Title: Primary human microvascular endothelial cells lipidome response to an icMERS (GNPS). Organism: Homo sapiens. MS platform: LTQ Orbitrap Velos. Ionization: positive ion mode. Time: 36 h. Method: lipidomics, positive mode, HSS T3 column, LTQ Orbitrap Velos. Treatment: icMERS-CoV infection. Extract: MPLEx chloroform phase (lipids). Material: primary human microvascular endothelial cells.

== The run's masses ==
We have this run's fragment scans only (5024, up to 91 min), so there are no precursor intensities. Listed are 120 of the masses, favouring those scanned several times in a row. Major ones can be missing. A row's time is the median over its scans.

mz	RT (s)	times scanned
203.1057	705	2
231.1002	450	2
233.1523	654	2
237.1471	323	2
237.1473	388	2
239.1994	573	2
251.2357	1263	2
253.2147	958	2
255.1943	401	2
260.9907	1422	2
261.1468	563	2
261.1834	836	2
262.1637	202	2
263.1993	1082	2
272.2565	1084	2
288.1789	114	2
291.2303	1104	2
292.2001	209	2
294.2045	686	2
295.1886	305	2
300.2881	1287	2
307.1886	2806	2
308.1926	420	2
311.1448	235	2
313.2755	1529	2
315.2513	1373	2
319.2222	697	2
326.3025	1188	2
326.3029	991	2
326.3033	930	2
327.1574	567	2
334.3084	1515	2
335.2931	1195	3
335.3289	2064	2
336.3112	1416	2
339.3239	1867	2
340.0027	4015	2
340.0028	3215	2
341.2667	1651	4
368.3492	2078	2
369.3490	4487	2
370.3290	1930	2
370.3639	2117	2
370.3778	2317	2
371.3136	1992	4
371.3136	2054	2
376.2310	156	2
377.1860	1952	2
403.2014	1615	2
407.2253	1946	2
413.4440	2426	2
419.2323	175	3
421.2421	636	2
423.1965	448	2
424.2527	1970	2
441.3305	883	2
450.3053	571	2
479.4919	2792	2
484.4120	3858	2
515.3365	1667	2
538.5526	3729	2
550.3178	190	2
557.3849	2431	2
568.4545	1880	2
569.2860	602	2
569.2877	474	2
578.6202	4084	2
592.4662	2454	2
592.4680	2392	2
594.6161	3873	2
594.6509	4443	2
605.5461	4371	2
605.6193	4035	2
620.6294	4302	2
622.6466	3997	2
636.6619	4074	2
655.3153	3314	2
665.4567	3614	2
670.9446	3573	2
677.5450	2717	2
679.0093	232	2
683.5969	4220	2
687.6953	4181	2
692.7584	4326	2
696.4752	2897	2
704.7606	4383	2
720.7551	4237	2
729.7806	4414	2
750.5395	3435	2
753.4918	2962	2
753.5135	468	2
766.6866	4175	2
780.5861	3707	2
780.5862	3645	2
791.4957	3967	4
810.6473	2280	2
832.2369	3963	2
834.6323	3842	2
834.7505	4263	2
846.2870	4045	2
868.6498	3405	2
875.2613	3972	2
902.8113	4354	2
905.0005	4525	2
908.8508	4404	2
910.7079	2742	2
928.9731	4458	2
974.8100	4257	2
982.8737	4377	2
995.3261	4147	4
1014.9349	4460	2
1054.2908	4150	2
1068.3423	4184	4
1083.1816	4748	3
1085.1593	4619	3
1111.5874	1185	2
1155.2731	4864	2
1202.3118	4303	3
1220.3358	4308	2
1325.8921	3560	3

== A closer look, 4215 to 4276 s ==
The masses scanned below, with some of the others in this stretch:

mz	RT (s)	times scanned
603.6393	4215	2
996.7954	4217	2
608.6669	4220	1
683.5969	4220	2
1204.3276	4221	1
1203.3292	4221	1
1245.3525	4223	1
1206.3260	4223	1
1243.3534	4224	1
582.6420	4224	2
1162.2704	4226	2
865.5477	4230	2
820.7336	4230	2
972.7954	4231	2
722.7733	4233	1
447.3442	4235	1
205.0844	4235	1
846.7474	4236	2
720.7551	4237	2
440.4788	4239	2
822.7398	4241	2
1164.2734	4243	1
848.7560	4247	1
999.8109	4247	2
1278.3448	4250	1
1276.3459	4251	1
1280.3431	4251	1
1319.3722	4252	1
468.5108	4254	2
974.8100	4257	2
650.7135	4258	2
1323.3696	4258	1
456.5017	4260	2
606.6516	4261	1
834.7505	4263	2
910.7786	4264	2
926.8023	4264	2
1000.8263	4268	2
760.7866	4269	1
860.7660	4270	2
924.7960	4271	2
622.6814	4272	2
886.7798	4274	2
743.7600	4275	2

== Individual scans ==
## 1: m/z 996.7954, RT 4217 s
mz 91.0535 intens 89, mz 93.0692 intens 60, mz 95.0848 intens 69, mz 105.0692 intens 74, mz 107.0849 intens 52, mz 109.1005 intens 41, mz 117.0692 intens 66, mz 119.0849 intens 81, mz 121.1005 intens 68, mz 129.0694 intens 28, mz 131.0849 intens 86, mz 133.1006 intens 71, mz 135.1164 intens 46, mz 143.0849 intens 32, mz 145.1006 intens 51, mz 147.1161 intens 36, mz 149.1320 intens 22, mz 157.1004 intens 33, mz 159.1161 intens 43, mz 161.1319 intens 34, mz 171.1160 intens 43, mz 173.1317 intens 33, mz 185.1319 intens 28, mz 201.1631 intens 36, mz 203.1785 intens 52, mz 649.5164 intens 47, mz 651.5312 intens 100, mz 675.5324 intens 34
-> [M+NH4]+ of TG 62:12, C65H102O6 (rule-based lipid annotation).
Peaks:
- 675.5324 = C45H71O4+
- 651.5312 = C43H71O4+
- 649.5164 = C43H69O4+
- 203.1785 = C15H23+
- 201.1631 = C15H21+
- 185.1319 = C14H17+
- 173.1317 = C13H17+
- 171.1160 = C13H15+
- 161.1319 = C12H17+
- 159.1161 = C12H15+
- 157.1004 = C12H13+
- 149.1320 = C11H17+
- 147.1161 = C11H15+
- 145.1006 = C11H13+
- 143.0849 = C11H11+
- 135.1164 = C10H15+
- 133.1006 = C10H13+
- 131.0849 = C10H11+
- 129.0694 = C10H9+
- 121.1005 = C9H13+
- 119.0849 = C9H11+
- 117.0692 = C9H9+
- 109.1005 = C8H13+
- 107.0849 = C8H11+
- 105.0692 = C8H9+
- 95.0848 = C7H11+
- 93.0692 = C7H9+
- 91.0535 = C7H7+

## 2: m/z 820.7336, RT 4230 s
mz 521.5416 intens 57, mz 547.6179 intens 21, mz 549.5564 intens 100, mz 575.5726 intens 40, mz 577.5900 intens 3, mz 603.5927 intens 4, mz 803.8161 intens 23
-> Ion C51H98NO6+, likely [M+NH4]+ of C51H94O6; structure open. Class: Glycerolipids. A better scan would help confirm this.
Peaks:
- 575.5726 = C39H75O2+
- 549.5564 = C37H73O2+

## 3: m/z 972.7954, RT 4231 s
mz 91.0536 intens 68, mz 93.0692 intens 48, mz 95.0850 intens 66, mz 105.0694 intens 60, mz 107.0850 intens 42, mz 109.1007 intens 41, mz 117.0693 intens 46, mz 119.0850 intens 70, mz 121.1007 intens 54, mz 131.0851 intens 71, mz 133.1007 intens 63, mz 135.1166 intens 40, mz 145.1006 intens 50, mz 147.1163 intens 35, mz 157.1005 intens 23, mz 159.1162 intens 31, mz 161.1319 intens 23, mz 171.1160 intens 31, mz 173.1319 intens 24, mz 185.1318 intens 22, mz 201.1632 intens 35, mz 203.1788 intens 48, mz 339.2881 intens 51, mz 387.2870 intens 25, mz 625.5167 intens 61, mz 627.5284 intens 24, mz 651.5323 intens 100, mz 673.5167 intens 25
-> Level 3: TG 60:10 | C63H102O6 | [M+NH4]+.
Peaks:
- 673.5167 = C45H69O4+
- 651.5323 = C43H71O4+
- 625.5167 = C41H69O4+
- 387.2870 = C25H39O3+
- 339.2881 = C21H39O3+
- 203.1788 = C15H23+
- 201.1632 = C15H21+
- 185.1318 = C14H17+
- 173.1319 = C13H17+
- 171.1160 = C13H15+
- 161.1319 = C12H17+
- 159.1162 = C12H15+
- 157.1005 = C12H13+
- 147.1163 = C11H15+
- 145.1006 = C11H13+
- 135.1166 = C10H15+
- 133.1007 = C10H13+
- 131.0851 = C10H11+
- 121.1007 = C9H13+
- 119.0850 = C9H11+
- 117.0693 = C9H9+
- 109.1007 = C8H13+
- 107.0850 = C8H11+
- 105.0694 = C8H9+
- 95.0850 = C7H11+
- 93.0692 = C7H9+
- 91.0536 = C7H7+

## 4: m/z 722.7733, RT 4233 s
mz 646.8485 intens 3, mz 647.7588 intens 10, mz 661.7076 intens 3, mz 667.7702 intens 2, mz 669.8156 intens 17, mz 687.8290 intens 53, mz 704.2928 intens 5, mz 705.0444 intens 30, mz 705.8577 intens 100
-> Tentative composition C48H100NO2+. A better scan would help confirm this. Some main peaks are unassigned, so the spectrum may be mixed.

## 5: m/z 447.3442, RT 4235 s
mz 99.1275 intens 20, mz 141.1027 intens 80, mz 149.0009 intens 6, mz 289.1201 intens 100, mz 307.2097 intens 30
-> Tentative composition C28H47O4+. A better scan would help confirm this. Some main peaks are unassigned, so the spectrum may be mixed.

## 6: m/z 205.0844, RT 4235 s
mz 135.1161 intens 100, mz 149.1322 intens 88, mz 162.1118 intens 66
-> Tentative composition C12H13O3+. A better scan would help confirm this.

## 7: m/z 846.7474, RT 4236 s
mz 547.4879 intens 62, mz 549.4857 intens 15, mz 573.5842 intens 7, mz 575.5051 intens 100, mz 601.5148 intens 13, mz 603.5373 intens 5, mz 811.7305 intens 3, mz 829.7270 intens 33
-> Tentative composition C53H100NO6+.

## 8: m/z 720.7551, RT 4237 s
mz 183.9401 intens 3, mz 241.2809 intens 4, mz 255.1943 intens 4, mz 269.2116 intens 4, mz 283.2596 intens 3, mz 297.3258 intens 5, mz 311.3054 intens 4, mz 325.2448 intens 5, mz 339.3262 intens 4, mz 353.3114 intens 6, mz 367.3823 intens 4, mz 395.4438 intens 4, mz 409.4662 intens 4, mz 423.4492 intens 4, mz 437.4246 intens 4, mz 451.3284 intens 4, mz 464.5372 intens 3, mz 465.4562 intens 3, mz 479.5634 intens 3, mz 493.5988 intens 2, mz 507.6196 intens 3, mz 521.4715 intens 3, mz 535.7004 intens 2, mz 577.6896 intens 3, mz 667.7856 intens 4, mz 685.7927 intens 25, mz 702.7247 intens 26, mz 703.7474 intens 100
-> Tentative composition C48H98NO2+. A better scan would help confirm this. Some main peaks are unassigned, so the spectrum may be mixed.

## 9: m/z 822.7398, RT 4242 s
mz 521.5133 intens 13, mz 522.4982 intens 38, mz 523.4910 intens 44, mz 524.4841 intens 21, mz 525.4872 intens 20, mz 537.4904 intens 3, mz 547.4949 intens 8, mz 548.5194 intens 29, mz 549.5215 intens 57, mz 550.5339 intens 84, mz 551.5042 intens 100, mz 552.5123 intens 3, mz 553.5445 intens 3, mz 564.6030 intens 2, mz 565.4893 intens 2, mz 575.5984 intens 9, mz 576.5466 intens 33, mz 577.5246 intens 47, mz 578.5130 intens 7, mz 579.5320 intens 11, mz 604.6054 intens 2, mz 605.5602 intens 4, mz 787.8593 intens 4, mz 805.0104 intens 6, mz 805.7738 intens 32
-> Tentative composition C51H98NO6+. The selected precursor is its M+2 isotope peak.

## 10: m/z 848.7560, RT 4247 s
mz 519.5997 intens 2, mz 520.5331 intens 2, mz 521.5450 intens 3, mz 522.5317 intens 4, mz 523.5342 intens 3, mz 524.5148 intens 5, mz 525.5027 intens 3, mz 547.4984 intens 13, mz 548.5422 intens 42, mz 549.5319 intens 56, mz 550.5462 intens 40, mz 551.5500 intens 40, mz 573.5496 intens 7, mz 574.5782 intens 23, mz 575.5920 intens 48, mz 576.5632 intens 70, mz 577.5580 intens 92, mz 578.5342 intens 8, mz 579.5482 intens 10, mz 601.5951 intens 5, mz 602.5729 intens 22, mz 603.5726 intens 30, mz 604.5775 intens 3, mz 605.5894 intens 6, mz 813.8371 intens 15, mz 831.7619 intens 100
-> Tentative composition C53H100NO6+. The selected precursor is its M+2 isotope peak.

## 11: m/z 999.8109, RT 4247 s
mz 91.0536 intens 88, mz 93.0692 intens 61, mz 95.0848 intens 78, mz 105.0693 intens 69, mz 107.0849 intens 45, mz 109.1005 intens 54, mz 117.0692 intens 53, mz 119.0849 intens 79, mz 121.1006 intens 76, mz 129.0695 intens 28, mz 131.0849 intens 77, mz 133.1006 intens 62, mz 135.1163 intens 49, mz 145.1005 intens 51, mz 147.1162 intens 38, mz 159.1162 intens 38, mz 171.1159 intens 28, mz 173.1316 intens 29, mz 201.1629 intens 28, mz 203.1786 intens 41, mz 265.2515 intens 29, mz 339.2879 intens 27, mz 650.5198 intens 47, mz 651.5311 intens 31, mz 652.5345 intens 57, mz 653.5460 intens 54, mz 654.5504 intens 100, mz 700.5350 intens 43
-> Tentative composition C65H108NO6+. The selected precursor is its M+1 isotope peak.

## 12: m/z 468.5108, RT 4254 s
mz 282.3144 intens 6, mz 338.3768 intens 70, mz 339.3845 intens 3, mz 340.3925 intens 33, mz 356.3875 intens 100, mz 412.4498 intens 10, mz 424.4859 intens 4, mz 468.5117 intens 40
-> Ion C31H66NO+, likely [M]+ of C31H66NO; structure open.
Peaks:
- 468.5117 = C31H66NO+ precursor
- 412.4498 = C27H58NO+ loss of C4H8
- 356.3875 = C23H50NO+
- 340.3925 = C23H50N+
- 338.3768 = C23H48N+
- 282.3144 = C19H40N+

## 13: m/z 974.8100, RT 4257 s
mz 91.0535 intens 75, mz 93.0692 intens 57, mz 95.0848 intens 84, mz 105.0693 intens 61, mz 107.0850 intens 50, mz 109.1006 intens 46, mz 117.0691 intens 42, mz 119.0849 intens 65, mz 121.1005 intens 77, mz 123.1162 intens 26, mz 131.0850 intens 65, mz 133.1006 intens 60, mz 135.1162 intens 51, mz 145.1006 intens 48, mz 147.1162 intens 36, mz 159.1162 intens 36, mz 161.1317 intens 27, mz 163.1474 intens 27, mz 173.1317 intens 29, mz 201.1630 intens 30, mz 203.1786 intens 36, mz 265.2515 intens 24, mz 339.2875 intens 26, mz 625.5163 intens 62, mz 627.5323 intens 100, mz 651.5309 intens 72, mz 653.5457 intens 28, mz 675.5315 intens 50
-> Lipid: TG 60:9 (C63H104O6, [M+NH4]+).
Peaks:
- 675.5315 = C45H71O4+
- 653.5457 = C43H73O4+
- 651.5309 = C43H71O4+
- 627.5323 = C41H71O4+
- 625.5163 = C41H69O4+
- 339.2875 = C21H39O3+
- 265.2515 = C18H33O+
- 203.1786 = C15H23+
- 201.1630 = C15H21+
- 173.1317 = C13H17+
- 163.1474 = C12H19+
- 161.1317 = C12H17+
- 159.1162 = C12H15+
- 147.1162 = C11H15+
- 145.1006 = C11H13+
- 135.1162 = C10H15+
- 133.1006 = C10H13+
- 131.0850 = C10H11+
- 123.1162 = C9H15+
- 121.1005 = C9H13+
- 119.0849 = C9H11+
- 117.0691 = C9H9+
- 109.1006 = C8H13+
- 107.0850 = C8H11+
- 105.0693 = C8H9+
- 95.0848 = C7H11+
- 93.0692 = C7H9+
- 91.0535 = C7H7+

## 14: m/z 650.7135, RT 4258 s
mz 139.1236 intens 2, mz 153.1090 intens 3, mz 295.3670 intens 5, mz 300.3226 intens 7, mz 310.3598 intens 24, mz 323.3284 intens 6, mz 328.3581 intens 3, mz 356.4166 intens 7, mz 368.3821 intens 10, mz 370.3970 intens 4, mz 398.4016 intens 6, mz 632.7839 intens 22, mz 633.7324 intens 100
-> Tentative composition C44H92NO+. A better scan would help confirm this.

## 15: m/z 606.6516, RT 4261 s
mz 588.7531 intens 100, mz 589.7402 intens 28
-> Reads as inorganic or metal-containing ion.

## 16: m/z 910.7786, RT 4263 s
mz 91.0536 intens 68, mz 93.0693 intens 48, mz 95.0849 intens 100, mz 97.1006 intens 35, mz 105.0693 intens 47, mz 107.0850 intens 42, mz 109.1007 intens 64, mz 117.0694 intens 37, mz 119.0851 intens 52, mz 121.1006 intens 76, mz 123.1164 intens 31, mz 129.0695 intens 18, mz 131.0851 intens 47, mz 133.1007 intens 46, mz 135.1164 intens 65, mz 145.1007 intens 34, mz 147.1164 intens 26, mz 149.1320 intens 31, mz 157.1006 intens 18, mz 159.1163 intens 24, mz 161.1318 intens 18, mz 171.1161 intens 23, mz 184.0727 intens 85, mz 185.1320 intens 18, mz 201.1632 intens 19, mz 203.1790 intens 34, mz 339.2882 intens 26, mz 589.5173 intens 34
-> Tentative: TG 55:6 (C58H100O6, [M+NH4]+). (triacylglycerol).
Peaks:
- 589.5173 = C38H69O4+
- 339.2882 = C21H39O3+
- 203.1790 = C15H23+
- 201.1632 = C15H21+
- 185.1320 = C14H17+
- 171.1161 = C13H15+
- 161.1318 = C12H17+
- 159.1163 = C12H15+
- 157.1006 = C12H13+
- 149.1320 = C11H17+
- 147.1164 = C11H15+
- 145.1007 = C11H13+
- 135.1164 = C10H15+
- 133.1007 = C10H13+
- 131.0851 = C10H11+
- 123.1164 = C9H15+
- 121.1006 = C9H13+
- 119.0851 = C9H11+
- 117.0694 = C9H9+
- 109.1007 = C8H13+
- 107.0850 = C8H11+
- 105.0693 = C8H9+
- 97.1006 = C7H13+
- 95.0849 = C7H11+
- 93.0693 = C7H9+
- 91.0536 = C7H7+

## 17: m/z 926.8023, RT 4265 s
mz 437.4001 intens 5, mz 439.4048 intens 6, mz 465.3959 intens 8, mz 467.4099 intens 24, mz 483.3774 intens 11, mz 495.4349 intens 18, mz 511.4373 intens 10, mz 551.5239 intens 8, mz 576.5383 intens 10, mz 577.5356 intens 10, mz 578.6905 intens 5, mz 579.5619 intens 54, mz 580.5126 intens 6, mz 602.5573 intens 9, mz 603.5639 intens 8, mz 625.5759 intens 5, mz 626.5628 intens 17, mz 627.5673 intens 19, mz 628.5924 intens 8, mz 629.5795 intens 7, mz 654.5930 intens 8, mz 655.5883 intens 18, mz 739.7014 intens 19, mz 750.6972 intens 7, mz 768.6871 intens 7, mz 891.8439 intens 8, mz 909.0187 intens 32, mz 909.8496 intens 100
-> Tentative composition C59H106NO6+. The selected precursor is its M+2 isotope peak.

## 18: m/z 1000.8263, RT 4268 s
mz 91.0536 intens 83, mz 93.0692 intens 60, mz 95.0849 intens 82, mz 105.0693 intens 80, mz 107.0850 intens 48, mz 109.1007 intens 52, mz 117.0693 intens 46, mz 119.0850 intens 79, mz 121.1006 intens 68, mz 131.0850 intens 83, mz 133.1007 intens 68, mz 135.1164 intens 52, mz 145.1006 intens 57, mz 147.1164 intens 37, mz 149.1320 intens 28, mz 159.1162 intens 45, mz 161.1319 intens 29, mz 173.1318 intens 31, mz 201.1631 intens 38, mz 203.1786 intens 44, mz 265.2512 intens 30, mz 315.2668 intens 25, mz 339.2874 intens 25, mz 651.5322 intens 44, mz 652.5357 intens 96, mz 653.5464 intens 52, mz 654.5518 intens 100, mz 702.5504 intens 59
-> triacylglycerol; TG 62:10; C65H106O6; [M+NH4]+. Sum composition; the individual chains are not resolved.
Peaks:
- 653.5464 = C43H73O4+
- 651.5322 = C43H71O4+
- 339.2874 = C21H39O3+
- 315.2668 = C22H35O+
- 265.2512 = C18H33O+
- 203.1786 = C15H23+
- 201.1631 = C15H21+
- 173.1318 = C13H17+
- 161.1319 = C12H17+
- 159.1162 = C12H15+
- 149.1320 = C11H17+
- 147.1164 = C11H15+
- 145.1006 = C11H13+
- 135.1164 = C10H15+
- 133.1007 = C10H13+
- 131.0850 = C10H11+
- 121.1006 = C9H13+
- 119.0850 = C9H11+
- 117.0693 = C9H9+
- 109.1007 = C8H13+
- 107.0850 = C8H11+
- 105.0693 = C8H9+
- 95.0849 = C7H11+
- 93.0692 = C7H9+
- 91.0536 = C7H7+

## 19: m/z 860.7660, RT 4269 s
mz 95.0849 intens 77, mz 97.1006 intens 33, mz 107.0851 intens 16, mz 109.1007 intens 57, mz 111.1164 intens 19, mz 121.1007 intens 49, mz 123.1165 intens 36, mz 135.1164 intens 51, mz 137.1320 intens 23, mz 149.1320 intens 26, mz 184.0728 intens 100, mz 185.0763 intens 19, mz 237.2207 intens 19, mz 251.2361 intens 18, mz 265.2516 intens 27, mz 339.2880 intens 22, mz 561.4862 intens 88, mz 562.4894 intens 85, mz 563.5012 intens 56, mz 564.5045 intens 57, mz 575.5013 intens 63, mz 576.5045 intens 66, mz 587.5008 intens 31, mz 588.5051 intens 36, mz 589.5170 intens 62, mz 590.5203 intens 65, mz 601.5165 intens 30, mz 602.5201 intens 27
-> Level 3: TG 51:3 | C54H98O6 | [M+NH4]+.
Peaks:
- 601.5165 = C39H69O4+
- 589.5170 = C38H69O4+
- 587.5008 = C38H67O4+
- 575.5013 = C37H67O4+
- 563.5012 = C36H67O4+
- 561.4862 = C36H65O4+
- 339.2880 = C21H39O3+
- 265.2516 = C18H33O+
- 251.2361 = C17H31O+
- 237.2207 = C16H29O+
- 149.1320 = C11H17+
- 137.1320 = C10H17+
- 135.1164 = C10H15+
- 123.1165 = C9H15+
- 121.1007 = C9H13+
- 111.1164 = C8H15+
- 109.1007 = C8H13+
- 107.0851 = C8H11+
- 97.1006 = C7H13+
- 95.0849 = C7H11+

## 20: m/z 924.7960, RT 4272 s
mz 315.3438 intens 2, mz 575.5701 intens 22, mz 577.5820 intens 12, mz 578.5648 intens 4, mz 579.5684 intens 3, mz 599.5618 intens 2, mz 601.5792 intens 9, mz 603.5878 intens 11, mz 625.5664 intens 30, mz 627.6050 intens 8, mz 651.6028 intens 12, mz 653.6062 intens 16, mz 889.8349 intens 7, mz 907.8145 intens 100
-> Tentative composition C59H106NO6+. Some main peaks are unassigned, so the spectrum may be mixed.

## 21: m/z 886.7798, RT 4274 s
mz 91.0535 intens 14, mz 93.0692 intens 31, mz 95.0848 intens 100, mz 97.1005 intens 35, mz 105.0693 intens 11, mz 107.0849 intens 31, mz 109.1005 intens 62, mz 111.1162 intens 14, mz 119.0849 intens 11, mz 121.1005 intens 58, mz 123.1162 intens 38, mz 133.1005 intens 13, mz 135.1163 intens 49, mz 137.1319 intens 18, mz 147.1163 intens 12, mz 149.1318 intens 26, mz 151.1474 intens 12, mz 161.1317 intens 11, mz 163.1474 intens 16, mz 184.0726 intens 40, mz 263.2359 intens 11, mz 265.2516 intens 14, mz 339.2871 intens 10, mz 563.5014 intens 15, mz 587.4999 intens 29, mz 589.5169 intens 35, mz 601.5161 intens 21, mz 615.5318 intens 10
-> [M+NH4]+ of TG 53:4, C56H100O6 (rule-based lipid annotation).
Peaks:
- 615.5318 = C40H71O4+
- 601.5161 = C39H69O4+
- 589.5169 = C38H69O4+
- 587.4999 = C38H67O4+
- 563.5014 = C36H67O4+
- 339.2871 = C21H39O3+
- 265.2516 = C18H33O+
- 263.2359 = C18H31O+
- 163.1474 = C12H19+
- 161.1317 = C12H17+
- 151.1474 = C11H19+
- 149.1318 = C11H17+
- 147.1163 = C11H15+
- 137.1319 = C10H17+
- 135.1163 = C10H15+
- 133.1005 = C10H13+
- 123.1162 = C9H15+
- 121.1005 = C9H13+
- 119.0849 = C9H11+
- 111.1162 = C8H15+
- 109.1005 = C8H13+
- 107.0849 = C8H11+
- 105.0693 = C8H9+
- 97.1005 = C7H13+
- 95.0848 = C7H11+
- 93.0692 = C7H9+
- 91.0535 = C7H7+

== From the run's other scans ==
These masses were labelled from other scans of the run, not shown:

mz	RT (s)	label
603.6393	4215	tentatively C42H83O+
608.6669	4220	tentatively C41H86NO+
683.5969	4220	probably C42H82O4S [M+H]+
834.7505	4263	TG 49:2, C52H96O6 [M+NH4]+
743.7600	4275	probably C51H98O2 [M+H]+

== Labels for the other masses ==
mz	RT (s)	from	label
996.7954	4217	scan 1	TG 62:12, C65H102O6 [M+NH4]+
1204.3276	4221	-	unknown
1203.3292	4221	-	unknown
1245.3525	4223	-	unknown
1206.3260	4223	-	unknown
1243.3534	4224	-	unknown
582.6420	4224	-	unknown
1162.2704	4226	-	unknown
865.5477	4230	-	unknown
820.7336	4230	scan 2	probably C51H94O6 [M+NH4]+
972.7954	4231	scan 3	TG 60:10, C63H102O6 [M+NH4]+
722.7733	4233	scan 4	tentatively C48H100NO2+ (the spectrum may be mixed)
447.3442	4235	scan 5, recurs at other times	tentatively C28H47O4+ (the spectrum may be mixed) (perhaps background, or a peak's tail)
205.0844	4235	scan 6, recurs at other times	tentatively C12H13O3+ (perhaps background, or a peak's tail)
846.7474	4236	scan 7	tentatively C53H100NO6+
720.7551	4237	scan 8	tentatively C48H98NO2+ (the spectrum may be mixed)
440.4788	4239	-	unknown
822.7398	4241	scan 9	perhaps an isotope peak of C51H98NO6+
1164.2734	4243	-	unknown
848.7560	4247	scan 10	perhaps an isotope peak of C53H100NO6+
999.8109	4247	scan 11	perhaps an isotope peak of C65H108NO6+
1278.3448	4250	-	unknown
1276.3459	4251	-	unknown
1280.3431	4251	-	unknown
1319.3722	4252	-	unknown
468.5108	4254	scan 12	probably C31H66NO [M]+
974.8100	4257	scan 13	TG 60:9, C63H104O6 [M+NH4]+
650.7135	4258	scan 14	tentatively C44H92NO+
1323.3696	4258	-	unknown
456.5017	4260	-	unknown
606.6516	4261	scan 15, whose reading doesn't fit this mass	unknown
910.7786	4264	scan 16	tentatively TG 55:6 or an isomer, C58H100O6 [M+NH4]+
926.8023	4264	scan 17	perhaps an isotope peak of C59H106NO6+
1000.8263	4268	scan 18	TG 62:10, C65H106O6 [M+NH4]+
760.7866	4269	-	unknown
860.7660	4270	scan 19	TG 51:3, C54H98O6 [M+NH4]+
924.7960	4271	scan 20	tentatively C59H106NO6+ (the spectrum may be mixed)
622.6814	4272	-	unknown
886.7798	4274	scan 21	TG 53:4, C56H100O6 [M+NH4]+